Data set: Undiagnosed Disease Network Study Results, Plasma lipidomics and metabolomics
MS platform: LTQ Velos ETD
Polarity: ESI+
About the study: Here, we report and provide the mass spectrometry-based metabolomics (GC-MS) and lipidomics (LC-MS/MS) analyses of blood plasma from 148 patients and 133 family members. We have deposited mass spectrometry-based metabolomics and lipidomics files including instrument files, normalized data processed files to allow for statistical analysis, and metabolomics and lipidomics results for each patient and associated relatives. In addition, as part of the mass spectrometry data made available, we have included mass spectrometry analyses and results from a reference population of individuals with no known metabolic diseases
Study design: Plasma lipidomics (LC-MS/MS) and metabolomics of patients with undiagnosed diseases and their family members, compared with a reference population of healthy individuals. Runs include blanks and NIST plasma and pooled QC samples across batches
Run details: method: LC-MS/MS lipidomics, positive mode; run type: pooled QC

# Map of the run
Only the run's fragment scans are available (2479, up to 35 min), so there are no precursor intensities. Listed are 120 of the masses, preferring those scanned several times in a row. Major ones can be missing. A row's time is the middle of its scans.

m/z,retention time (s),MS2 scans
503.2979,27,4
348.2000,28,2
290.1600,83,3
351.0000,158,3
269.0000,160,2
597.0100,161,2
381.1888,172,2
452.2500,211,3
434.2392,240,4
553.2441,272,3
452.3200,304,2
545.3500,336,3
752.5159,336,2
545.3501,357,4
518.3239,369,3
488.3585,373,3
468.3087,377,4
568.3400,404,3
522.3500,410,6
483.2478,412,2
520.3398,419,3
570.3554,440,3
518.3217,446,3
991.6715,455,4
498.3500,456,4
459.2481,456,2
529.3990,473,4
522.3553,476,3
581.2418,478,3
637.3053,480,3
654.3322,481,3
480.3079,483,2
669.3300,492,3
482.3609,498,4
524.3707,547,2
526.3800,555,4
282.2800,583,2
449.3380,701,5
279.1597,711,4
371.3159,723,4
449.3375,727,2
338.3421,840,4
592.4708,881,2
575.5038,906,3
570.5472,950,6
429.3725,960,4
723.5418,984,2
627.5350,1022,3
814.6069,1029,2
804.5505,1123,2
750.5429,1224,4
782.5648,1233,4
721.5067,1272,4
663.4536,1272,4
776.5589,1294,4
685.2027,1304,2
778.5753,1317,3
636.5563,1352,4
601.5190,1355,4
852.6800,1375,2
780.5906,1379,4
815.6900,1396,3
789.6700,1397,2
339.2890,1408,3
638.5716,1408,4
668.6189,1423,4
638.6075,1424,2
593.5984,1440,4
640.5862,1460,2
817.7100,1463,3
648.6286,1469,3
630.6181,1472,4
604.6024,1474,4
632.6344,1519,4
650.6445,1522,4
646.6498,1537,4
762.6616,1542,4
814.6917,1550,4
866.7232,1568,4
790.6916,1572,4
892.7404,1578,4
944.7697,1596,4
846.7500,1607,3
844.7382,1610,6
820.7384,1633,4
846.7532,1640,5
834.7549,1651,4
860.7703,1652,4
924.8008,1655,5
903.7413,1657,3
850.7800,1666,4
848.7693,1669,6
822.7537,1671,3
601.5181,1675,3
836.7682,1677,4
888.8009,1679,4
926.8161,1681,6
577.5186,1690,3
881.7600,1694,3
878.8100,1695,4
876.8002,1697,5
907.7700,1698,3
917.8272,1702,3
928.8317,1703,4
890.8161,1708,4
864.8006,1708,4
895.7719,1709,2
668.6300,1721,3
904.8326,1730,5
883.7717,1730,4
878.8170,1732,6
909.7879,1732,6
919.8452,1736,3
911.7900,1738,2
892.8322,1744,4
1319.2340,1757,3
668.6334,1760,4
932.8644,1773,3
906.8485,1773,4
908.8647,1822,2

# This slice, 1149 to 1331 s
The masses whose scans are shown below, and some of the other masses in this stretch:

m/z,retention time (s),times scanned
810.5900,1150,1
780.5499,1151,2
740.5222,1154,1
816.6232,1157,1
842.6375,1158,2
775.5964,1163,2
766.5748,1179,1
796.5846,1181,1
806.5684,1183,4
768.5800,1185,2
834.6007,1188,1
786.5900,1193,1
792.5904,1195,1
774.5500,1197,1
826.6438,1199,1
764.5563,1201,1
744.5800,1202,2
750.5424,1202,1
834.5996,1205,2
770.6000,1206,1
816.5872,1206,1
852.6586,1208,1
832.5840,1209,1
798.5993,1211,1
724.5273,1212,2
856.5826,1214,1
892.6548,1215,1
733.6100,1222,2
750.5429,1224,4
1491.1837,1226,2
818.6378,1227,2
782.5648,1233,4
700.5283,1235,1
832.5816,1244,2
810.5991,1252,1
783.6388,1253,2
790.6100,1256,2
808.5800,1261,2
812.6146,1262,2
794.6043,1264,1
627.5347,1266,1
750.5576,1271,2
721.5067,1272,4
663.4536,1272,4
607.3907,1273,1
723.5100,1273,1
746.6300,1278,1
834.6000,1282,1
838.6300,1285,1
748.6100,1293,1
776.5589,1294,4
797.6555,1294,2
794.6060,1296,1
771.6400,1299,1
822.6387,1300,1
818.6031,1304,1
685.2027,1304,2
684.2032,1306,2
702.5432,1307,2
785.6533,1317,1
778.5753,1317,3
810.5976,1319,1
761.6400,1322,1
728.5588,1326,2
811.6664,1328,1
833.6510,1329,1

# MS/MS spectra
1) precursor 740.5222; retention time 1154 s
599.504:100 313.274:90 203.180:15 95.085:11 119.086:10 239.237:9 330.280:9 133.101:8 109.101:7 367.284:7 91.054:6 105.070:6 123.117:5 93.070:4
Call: PE 36:4, C41H74NO8P, [M+H]+; phosphatidylethanolamine by its class-specific fragments.
Annotated peaks: 91.054 C7H7+; 93.070 C7H9+; 95.085 C7H11+; 105.070 C8H9+; 109.101 C8H13+; 119.086 C9H11+; 123.117 C9H15+; 133.101 C10H13+; 203.180 C15H23+; 239.237 C16H31O+; 313.274 C19H37O3+; 330.280 C22H36NO+; 367.284 C22H39O4+; 599.504 C39H67O4+ (C2H8NO4P lost)

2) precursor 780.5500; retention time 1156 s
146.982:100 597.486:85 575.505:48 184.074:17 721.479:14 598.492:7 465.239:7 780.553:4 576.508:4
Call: C42H80NNaO8P+; most likely C42H80NO8P as [M+Na]+. No structure assigned. Confidence 0.83. Likely class: Glycerophospholipids.
Annotated peaks: 146.982 C2H5NaO4P+; 465.239 C23H39NaO6P+; 575.505 C37H67O4+; 721.479 C39H71NaO8P+ (C3H9N lost); 780.553 C42H80NNaO8P+ precursor

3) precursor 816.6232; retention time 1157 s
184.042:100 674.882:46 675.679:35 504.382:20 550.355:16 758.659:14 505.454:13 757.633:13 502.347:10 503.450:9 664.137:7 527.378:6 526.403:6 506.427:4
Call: Tentative composition C44H87N3O8P+. Another ion of the same compound would help confirm this.

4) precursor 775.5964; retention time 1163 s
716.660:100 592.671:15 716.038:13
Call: Tentative composition C42H84N2O8P+. Much of the strong signal is not assigned to this ion.

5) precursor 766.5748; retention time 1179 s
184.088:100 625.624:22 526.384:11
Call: Tentative composition C44H81NO7P+. Confidence 0.85. Likely class: Glycerophospholipids.

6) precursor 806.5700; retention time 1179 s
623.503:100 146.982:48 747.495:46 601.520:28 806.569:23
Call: Probably PC 36:3, C44H82NO8P, as [M+Na]+. Confidence 0.83.
Annotated peaks: 146.982 C2H5NaO4P+; 601.520 C39H69O4+; 747.495 C41H73NaO8P+ (C3H9N lost); 806.569 C44H82NNaO8P+ precursor

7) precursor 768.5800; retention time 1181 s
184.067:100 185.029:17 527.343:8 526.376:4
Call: Tentative composition C44H81NO7P+. The selected precursor is its M+2 isotope peak.

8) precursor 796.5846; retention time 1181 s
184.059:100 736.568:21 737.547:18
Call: Tentative composition C45H83NO8P+. This scan alone may not settle the call.

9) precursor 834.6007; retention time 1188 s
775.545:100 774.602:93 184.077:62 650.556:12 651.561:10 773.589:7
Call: Tentative composition C48H85NO8P+.

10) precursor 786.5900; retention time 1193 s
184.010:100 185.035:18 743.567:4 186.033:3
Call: Tentative composition C44H83NO8P+. The selected precursor is its M+2 isotope peak.

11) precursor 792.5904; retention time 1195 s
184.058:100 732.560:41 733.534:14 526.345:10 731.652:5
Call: Tentative composition C46H83NO7P+.

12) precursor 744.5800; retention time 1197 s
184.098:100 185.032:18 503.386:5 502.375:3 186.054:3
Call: Tentative composition C42H81NO7P+. The selected precursor is its M+2 isotope peak.

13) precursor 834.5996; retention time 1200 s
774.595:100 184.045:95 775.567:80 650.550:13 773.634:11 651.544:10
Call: Tentative composition C48H85NO8P+. This scan alone may not settle the call. Confidence 0.73.
Annotated peaks: 774.595 C47H83O6P+•; 775.567 C46H80O7P+ (C2H5NO lost)

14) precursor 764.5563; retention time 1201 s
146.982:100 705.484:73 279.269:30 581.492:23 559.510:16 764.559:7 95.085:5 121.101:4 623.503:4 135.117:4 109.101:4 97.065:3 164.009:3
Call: C42H80NNaO7P+; most likely C42H80NO7P as [M+Na]+. No structure assigned. Confidence 0.98. Likely class: Glycerophospholipids.
Annotated peaks: 95.085 C7H11+; 121.101 C9H13+; 146.982 C2H5NaO4P+; 279.269 C19H35O+; 559.510 C37H67O3+; 705.484 C39H71NaO7P+ (C3H9N lost); 764.559 C42H80NNaO7P+ precursor

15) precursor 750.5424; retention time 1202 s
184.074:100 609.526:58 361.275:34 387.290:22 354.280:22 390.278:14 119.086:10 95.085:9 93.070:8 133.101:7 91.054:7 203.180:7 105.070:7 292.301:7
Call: Composition C43H77NO7P+; not identified further. Confidence 0.99. Likely class: Glycerophospholipids.
Annotated peaks: 91.054 C7H7+; 93.070 C7H9+; 95.085 C7H11+; 105.070 C8H9+; 119.086 C9H11+; 133.101 C10H13+; 184.074 C5H15NO4P+; 203.180 C15H23+; 292.301 C20H38N+; 354.280 C24H36NO+; 361.275 C23H37O3+; 387.290 C25H39O3+; 609.526 C41H69O3+ (C2H8NO4P lost)

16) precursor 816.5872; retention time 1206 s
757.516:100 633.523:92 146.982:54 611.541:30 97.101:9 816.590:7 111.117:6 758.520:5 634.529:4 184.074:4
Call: C46H84NNaO7P+; most likely C46H84NO7P as [M+Na]+. No structure assigned. Confidence 0.95. Likely class: Glycerophospholipids.
Annotated peaks: 97.101 C7H13+; 111.117 C8H15+; 146.982 C2H5NaO4P+; 757.516 C43H75NaO7P+ (C3H9N lost); 816.590 C46H84NNaO7P+ precursor

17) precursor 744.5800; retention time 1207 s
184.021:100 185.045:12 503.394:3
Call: Tentative composition C42H81NO7P+. The selected precursor is its M+2 isotope peak.

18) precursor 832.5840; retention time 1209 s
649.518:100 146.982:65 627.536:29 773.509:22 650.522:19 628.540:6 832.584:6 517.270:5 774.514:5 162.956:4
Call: C46H84NNaO8P+; most likely C46H84NO8P as [M+Na]+. No structure assigned. Confidence 0.93. Likely class: Glycerophospholipids.
Annotated peaks: 146.982 C2H5NaO4P+; 517.270 C27H43NaO6P+; 773.509 C43H75NaO8P+ (C3H9N lost); 832.584 C46H84NNaO8P+ precursor

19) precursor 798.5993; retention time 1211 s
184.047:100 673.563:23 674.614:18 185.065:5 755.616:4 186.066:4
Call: Tentative composition C45H85NO8P+. This scan alone may not settle the call. Much of the strong signal is not assigned to this ion.

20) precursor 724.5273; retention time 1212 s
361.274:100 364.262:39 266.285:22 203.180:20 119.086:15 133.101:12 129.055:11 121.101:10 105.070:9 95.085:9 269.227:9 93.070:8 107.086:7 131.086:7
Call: Composition C41H75NO7P+; not identified further. Confidence 1.00. Likely class: Glycerophospholipids.
Annotated peaks: 93.070 C7H9+; 95.085 C7H11+; 105.070 C8H9+; 107.086 C8H11+; 119.086 C9H11+; 121.101 C9H13+; 129.055 C6H9O3+; 131.086 C10H11+; 133.101 C10H13+; 203.180 C15H23+; 266.285 C18H36N+; 269.227 C20H29+; 361.274 C23H37O3+; 364.262 C18H39NO4P+

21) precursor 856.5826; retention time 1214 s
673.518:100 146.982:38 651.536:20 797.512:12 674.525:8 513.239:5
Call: Tentatively the lipid PC 40:6 (C48H84NO8P, [M+Na]+). Confidence 0.61.
Annotated peaks: 146.982 C2H5NaO4P+; 513.239 C27H39NaO6P+; 797.512 C45H75NaO8P+ (C3H9N lost)

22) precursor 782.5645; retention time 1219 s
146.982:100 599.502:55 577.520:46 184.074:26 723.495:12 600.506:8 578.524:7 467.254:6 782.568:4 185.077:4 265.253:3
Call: Lipid PC 34:1 (C42H82NO8P, [M+Na]+); chains and positions are not fixed. Confidence 0.97.
Annotated peaks: 146.982 C2H5NaO4P+; 467.254 C23H41NaO6P+; 723.495 C39H73NaO8P+ (C3H9N lost); 782.568 C42H82NNaO8P+ precursor

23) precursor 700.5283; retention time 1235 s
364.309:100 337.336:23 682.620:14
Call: Tentative composition C39H75NO7P+. Confidence 0.61.

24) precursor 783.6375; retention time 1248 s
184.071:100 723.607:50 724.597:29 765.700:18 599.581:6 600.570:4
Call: Tentative composition C45H88N2O6P+. This scan alone may not settle the call.

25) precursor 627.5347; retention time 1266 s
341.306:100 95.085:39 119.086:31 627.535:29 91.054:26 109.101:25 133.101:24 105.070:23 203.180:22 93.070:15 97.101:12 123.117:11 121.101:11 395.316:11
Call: C41H71O4+; most likely C41H72O5 as [M+H-H2O]+. No structure assigned. Confidence 0.95. Likely class: Glycerolipids.
Annotated peaks: 91.054 C7H7+; 93.070 C7H9+; 95.085 C7H11+; 97.101 C7H13+; 105.070 C8H9+; 109.101 C8H13+; 119.086 C9H11+; 121.101 C9H13+; 123.117 C9H15+; 133.101 C10H13+; 203.180 C15H23+; 341.306 C21H41O3+; 395.316 C24H43O4+; 627.535 C41H71O4+ precursor

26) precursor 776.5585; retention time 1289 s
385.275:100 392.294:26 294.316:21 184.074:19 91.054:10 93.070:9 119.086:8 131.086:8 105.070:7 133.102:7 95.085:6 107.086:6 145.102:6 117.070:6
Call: Composition C45H79NO7P+; not identified further. Confidence 1.00. Likely class: Glycerophospholipids.
Annotated peaks: 91.054 C7H7+; 93.070 C7H9+; 95.085 C7H11+; 105.070 C8H9+; 107.086 C8H11+; 117.070 C9H9+; 119.086 C9H11+; 131.086 C10H11+; 133.102 C10H13+; 145.102 C11H13+; 184.074 C5H15NO4P+; 294.316 C20H40N+; 385.275 C25H37O3+

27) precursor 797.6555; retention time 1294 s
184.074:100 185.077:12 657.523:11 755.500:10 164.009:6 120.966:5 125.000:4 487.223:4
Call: Level 4: C46H90N2O6P+.
Annotated peaks: 125.000 C2H6O4P+; 184.074 C5H15NO4P+; 657.523 C38H74O6P+ (C8H16N2 lost)

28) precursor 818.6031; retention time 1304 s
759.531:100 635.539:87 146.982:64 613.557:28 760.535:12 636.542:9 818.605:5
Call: C46H86NNaO7P+; most likely C46H86NO7P as [M+Na]+. No structure assigned. Confidence 0.99. Likely class: Glycerophospholipids.
Annotated peaks: 146.982 C2H5NaO4P+; 613.557 C41H73O3+; 759.531 C43H77NaO7P+ (C3H9N lost); 818.605 C46H86NNaO7P+ precursor

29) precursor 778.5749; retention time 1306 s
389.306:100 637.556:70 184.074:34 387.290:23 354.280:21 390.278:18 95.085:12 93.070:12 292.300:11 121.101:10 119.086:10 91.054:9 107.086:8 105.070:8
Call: Composition C45H81NO7P+; not identified further. Confidence 1.00. Likely class: Glycerophospholipids.
Annotated peaks: 91.054 C7H7+; 93.070 C7H9+; 95.085 C7H11+; 105.070 C8H9+; 107.086 C8H11+; 119.086 C9H11+; 121.101 C9H13+; 184.074 C5H15NO4P+; 292.300 C20H38N+; 354.280 C24H36NO+; 387.290 C25H39O3+; 389.306 C25H41O3+; 637.556 C43H73O3+ (C2H8NO4P lost)

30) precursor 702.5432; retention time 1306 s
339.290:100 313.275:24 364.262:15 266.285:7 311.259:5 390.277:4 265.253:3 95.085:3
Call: C39H77NO7P+; most likely C39H76NO7P as [M+H]+. No structure assigned. Confidence 0.99. Likely class: Glycerophospholipids.
Annotated peaks: 266.285 C18H36N+; 311.259 C19H35O3+; 313.275 C19H37O3+; 339.290 C21H39O3+; 364.262 C18H39NO4P+

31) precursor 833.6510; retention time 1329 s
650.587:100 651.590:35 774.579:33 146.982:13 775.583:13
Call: C47H91N2NaO6P+; most likely C47H91N2O6P as [M+Na]+. No structure assigned. Confidence 1.00. Likely class: Sphingolipids.
Annotated peaks: 146.982 C2H5NaO4P+; 774.579 C44H82NNaO6P+ (C3H9N lost)

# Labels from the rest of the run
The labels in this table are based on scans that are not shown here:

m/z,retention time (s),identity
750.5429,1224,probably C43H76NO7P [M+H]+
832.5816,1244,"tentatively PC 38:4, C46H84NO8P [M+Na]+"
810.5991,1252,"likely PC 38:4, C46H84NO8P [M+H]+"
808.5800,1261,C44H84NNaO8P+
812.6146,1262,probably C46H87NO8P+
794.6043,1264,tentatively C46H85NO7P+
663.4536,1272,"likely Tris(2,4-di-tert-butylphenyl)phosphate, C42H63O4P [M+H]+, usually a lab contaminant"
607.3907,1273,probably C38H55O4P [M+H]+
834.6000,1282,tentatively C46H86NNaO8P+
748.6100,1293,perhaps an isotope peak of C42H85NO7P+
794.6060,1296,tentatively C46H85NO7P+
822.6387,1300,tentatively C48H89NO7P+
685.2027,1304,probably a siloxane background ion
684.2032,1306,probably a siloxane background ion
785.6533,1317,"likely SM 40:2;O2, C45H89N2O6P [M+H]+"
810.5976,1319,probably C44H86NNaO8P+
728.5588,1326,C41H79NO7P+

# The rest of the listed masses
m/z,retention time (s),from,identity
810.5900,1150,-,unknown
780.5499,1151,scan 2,probably C42H80NO8P [M+Na]+
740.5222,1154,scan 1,"PE 36:4, C41H74NO8P [M+H]+"
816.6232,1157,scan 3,tentatively C44H87N3O8P+
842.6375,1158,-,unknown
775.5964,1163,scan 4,tentatively C42H84N2O8P+ (the spectrum may be mixed)
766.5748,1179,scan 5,tentatively C44H81NO7P+
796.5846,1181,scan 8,tentatively C45H83NO8P+
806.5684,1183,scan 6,"likely PC 36:3, C44H82NO8P [M+Na]+"
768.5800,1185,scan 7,perhaps an isotope peak of C44H81NO7P+
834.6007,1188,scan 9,tentatively C48H85NO8P+
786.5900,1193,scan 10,perhaps an isotope peak of C44H83NO8P+
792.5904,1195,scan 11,tentatively C46H83NO7P+
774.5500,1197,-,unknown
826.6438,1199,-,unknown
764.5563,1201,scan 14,probably C42H80NO7P [M+Na]+
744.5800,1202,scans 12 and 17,perhaps an isotope peak of C42H81NO7P+
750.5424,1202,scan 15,C43H77NO7P+
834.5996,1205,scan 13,tentatively C48H85NO8P+
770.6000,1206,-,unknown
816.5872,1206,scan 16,probably C46H84NO7P [M+Na]+
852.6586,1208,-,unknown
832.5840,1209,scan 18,probably C46H84NO8P [M+Na]+
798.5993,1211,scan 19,tentatively C45H85NO8P+ (the spectrum may be mixed)
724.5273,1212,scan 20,C41H75NO7P+
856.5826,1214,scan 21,"tentatively PC 40:6, C48H84NO8P [M+Na]+"
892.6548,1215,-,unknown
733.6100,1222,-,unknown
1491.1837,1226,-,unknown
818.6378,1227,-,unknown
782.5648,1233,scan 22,"PC 34:1, C42H82NO8P [M+Na]+"
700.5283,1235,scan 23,tentatively C39H75NO7P+
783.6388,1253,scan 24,tentatively C45H88N2O6P+
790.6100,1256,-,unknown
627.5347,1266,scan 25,probably C41H72O5 [M+H-H2O]+
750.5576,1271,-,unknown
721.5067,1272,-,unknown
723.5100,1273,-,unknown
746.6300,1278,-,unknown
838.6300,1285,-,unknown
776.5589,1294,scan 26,C45H79NO7P+
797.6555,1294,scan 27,C46H90N2O6P+
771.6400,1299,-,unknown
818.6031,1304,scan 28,probably C46H86NO7P [M+Na]+
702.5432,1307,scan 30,probably C39H76NO7P [M+H]+
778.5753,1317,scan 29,C45H81NO7P+
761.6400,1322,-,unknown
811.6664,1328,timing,probably [M+H]+ of the molecule that gives 833.6510 (C47H91N2O6P)
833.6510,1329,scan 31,probably C47H91N2O6P [M+Na]+

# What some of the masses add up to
- At 1329 s, 2 masses probably come from one molecule, C47H91N2O6P: 833.6510 [M+Na]+ and 811.6664 [M+H]+.